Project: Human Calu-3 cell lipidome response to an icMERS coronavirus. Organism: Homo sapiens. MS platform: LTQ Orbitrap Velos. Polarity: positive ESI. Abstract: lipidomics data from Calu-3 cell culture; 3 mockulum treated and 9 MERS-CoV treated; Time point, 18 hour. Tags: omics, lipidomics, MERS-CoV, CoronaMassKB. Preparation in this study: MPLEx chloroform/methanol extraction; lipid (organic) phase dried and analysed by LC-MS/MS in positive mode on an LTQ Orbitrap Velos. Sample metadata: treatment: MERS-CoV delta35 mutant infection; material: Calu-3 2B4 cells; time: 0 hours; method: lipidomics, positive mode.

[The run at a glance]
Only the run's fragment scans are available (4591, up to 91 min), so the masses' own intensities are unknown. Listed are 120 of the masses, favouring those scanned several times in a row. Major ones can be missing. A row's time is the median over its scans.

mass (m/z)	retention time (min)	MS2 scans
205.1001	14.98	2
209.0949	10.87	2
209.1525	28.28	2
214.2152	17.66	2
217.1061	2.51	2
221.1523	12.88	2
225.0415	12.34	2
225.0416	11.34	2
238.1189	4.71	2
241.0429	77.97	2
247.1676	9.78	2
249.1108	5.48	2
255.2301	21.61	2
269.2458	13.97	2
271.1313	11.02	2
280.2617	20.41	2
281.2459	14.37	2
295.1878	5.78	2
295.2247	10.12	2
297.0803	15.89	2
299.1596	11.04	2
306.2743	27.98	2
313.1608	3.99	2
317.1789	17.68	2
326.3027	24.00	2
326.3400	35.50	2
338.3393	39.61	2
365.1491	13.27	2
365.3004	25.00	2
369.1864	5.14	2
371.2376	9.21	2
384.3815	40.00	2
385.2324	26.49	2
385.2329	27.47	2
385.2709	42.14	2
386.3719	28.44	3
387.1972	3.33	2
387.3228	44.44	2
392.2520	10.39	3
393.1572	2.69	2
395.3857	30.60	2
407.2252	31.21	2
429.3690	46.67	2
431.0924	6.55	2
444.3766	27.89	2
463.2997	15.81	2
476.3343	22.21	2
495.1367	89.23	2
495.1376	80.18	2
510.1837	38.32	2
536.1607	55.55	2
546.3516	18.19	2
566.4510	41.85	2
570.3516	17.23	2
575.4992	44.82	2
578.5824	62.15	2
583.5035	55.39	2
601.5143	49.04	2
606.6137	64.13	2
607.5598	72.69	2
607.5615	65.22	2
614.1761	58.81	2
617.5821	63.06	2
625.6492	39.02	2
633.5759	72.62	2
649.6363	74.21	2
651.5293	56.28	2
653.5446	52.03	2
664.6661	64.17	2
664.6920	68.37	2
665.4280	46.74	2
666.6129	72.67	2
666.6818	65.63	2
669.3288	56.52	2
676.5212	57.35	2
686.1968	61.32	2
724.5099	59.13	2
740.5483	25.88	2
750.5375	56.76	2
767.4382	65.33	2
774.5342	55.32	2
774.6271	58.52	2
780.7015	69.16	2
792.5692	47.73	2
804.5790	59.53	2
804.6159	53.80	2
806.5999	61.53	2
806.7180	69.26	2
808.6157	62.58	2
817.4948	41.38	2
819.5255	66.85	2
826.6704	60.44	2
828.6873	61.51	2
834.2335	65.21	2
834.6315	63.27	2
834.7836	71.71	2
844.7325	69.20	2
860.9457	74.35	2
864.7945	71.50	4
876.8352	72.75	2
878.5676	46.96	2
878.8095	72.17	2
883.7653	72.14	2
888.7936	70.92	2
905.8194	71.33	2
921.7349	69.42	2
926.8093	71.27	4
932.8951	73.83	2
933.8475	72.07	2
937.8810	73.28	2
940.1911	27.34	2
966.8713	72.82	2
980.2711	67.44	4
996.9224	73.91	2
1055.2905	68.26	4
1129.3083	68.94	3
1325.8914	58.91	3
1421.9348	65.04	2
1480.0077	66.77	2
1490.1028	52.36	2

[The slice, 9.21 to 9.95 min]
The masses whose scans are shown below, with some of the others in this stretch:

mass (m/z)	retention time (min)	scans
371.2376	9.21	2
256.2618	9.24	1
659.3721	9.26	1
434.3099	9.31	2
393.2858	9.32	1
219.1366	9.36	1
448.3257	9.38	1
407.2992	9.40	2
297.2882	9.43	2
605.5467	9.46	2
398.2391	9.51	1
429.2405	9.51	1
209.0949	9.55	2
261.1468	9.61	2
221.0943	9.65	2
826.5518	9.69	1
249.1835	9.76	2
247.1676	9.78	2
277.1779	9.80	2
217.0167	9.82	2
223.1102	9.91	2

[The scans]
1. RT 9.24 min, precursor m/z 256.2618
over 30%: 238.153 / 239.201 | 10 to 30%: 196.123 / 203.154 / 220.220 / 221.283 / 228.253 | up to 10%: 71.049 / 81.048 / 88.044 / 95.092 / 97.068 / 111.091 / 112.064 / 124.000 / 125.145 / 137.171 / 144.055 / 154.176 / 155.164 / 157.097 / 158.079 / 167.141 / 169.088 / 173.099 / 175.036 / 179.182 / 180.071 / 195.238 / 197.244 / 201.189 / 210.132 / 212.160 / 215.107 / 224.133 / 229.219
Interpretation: Best ion formula, uncertain: C16H34NO+. Some main peaks are unassigned, so the spectrum may be mixed.

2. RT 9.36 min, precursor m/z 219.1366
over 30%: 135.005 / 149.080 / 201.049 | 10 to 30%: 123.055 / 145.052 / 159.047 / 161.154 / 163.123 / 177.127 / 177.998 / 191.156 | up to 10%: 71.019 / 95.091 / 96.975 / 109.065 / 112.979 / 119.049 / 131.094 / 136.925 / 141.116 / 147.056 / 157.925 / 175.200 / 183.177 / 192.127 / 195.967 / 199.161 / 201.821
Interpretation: Ion formula C14H19O2+; adduct and structure open. A better scan would help confirm this. Some main peaks are unassigned, so the spectrum may be mixed.

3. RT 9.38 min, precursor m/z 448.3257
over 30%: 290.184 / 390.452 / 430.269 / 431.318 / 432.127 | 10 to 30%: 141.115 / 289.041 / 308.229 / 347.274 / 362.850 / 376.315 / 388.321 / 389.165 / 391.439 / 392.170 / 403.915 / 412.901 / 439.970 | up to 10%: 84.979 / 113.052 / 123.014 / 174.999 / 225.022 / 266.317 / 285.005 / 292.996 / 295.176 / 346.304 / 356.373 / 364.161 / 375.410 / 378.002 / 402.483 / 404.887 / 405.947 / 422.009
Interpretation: Best ion formula, uncertain: C24H42N5O3+. This ion alone may not settle the call. Some main peaks are unassigned, so the spectrum may be mixed.

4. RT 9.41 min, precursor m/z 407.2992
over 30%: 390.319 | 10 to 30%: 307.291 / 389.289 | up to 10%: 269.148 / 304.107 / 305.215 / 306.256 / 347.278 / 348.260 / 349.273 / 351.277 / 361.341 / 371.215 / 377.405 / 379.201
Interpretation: Best ion formula, uncertain: C22H39N4O3+. A better scan would help confirm this. Some main peaks are unassigned, so the spectrum may be mixed.

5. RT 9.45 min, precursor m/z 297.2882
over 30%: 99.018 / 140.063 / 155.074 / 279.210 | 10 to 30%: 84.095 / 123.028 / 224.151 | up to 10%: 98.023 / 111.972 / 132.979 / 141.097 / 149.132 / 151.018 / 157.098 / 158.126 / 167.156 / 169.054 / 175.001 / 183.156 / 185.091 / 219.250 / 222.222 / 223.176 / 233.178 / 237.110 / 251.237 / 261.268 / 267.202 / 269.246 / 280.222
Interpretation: Ion formula C18H37N2O+; adduct and structure open. A better scan would help confirm this. Some main peaks are unassigned, so the spectrum may be mixed.

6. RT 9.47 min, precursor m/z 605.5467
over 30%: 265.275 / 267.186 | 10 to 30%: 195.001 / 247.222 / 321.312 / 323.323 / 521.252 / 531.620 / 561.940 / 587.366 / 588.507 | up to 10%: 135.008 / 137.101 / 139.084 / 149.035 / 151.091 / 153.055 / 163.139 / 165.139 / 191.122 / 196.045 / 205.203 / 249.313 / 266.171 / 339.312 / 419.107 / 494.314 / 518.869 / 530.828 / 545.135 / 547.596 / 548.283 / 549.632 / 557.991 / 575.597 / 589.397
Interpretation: Ion formula C39H73O4+; adduct and structure open. A better scan would help confirm this.

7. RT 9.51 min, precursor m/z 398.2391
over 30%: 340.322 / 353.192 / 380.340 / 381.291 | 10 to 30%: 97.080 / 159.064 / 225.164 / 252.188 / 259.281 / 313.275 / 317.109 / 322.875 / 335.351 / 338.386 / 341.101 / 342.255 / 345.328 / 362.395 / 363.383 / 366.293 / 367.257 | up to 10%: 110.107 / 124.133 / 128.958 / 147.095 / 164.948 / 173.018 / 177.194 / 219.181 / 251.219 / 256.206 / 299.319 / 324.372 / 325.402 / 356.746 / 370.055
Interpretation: Best ion formula, uncertain: C21H33N3NaO3+. This ion alone may not settle the call.

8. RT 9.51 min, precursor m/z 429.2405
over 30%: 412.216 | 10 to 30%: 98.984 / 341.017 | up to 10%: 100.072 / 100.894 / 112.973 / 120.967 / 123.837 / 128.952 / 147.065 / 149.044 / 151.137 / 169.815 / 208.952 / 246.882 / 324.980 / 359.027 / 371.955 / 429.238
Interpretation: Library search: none. Ranked ion formulas (unconfirmed): C17H37N2O10+ 0.60. If right, neutral C17H33NO10, [M+NH4]+. If C17H37N2O10+: assigned product ions: 412.216 C17H34NO10+, 149.044 C5H9O5+. Mass differences fit NH3 to 412.216.

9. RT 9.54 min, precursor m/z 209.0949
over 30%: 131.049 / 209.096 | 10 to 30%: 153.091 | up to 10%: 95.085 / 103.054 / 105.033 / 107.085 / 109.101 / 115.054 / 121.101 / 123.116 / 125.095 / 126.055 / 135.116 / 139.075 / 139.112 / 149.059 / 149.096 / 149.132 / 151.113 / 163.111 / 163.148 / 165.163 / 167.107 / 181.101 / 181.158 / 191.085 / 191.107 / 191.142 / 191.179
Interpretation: Tentatively Chalcone, O=C(C=Cc1ccccc1)c1ccccc1 (C15H12O, [M+H]+).

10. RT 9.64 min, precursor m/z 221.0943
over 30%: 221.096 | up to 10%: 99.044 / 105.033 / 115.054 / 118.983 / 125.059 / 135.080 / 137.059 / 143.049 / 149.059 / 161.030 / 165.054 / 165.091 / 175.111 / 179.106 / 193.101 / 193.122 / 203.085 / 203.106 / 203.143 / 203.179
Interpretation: Ion formula C16H13O+; adduct and structure open. A better scan would help confirm this.

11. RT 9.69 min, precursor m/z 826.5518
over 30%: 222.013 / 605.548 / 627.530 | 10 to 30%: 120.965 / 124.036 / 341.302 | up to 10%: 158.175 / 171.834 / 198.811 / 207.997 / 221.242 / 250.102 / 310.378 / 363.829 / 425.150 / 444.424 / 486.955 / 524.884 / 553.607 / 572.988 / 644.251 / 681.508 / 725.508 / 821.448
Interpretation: Best ion formula, uncertain: C43H82NNaO10P+. Estimated probability 0.66.
Ranked candidates for C43H82NO10P [M+Na]+: 7% CCCCCCCCC=CCCCCCCCC(=O)OC(COC(=O)CCCCCCCCCCCCCCCCC)COP(=O)(O)OCCNCC(=O)O; 6% PT(18:0/18:1(9Z)), CCCCCCCCC=CCCCCCCCC(=O)OC(COC(=O)CCCCCCCCCCCCCCCCC)COP(=O)(O)OC(C)C(N)C(=O)O; 87% not listed
Peaks: m/z 222.013 C4H10NNaO6P+; m/z 207.997 C3H8NNaO6P+; m/z 124.036 C4H7NNaO2+

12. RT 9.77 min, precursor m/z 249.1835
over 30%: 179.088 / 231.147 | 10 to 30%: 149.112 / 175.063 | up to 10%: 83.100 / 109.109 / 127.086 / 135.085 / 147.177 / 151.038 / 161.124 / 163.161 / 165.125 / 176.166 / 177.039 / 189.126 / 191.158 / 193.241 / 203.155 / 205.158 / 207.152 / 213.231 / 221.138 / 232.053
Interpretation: Ion formula C16H25O2+; adduct and structure open. A better scan would help confirm this. Some main peaks are unassigned, so the spectrum may be mixed.

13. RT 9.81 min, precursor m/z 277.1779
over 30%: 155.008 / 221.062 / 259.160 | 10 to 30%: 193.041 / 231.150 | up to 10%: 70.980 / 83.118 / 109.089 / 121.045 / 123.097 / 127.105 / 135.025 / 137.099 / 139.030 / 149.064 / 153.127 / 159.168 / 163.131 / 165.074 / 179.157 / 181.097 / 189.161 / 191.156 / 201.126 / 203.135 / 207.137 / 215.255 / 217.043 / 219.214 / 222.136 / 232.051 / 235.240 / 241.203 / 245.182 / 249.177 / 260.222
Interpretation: Ion formula C17H25O3+; adduct and structure open. A better scan would help confirm this. Some main peaks are unassigned, so the spectrum may be mixed.

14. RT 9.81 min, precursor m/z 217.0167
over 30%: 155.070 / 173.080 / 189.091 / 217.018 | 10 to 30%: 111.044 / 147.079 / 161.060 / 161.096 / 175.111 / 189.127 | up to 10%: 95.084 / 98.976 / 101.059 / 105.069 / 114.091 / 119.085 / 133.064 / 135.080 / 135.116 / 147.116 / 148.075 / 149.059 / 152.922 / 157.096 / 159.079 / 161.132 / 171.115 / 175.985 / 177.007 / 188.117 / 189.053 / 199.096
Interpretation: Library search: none. Formula: undetermined. Fragments with one fitting formula: 111.044 C6H7O2+.

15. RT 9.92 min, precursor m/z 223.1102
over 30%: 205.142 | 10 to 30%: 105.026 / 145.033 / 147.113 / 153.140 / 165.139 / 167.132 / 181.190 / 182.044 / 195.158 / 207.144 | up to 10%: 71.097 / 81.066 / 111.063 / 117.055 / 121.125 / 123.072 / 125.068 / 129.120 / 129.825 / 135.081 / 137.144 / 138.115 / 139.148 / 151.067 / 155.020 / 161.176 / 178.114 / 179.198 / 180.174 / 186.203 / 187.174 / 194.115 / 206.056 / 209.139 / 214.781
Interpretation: Ion formula C16H15O+; adduct and structure open. A better scan would help confirm this. Some main peaks are unassigned, so the spectrum may be mixed.

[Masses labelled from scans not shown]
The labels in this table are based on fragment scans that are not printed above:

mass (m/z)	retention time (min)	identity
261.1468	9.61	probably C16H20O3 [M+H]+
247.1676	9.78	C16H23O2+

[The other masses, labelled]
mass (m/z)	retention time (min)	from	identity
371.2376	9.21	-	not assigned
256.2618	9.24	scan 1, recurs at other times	tentatively C16H34NO+ (the spectrum may be mixed) (perhaps background, or a peak's tail)
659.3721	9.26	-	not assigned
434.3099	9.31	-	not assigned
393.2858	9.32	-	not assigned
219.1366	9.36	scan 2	probably C14H19O2+ (the spectrum may be mixed)
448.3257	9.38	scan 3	tentatively C24H42N5O3+ (the spectrum may be mixed)
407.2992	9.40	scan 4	tentatively C22H39N4O3+ (the spectrum may be mixed)
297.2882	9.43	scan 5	probably C18H37N2O+ (the spectrum may be mixed)
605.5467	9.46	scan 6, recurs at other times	probably C39H73O4+ (perhaps background, or a peak's tail)
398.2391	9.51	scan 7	tentatively C21H33N3NaO3+
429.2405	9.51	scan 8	not assigned
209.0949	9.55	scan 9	tentatively Chalcone, C15H12O [M+H]+
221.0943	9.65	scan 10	probably C16H13O+
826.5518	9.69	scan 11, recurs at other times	tentatively C43H82NNaO10P+ (perhaps background, or a peak's tail)
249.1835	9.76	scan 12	probably C16H25O2+ (the spectrum may be mixed)
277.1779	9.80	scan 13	probably C17H25O3+ (the spectrum may be mixed)
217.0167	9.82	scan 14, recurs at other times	not assigned (perhaps background, or a peak's tail)
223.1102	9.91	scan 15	probably C16H15O+ (the spectrum may be mixed)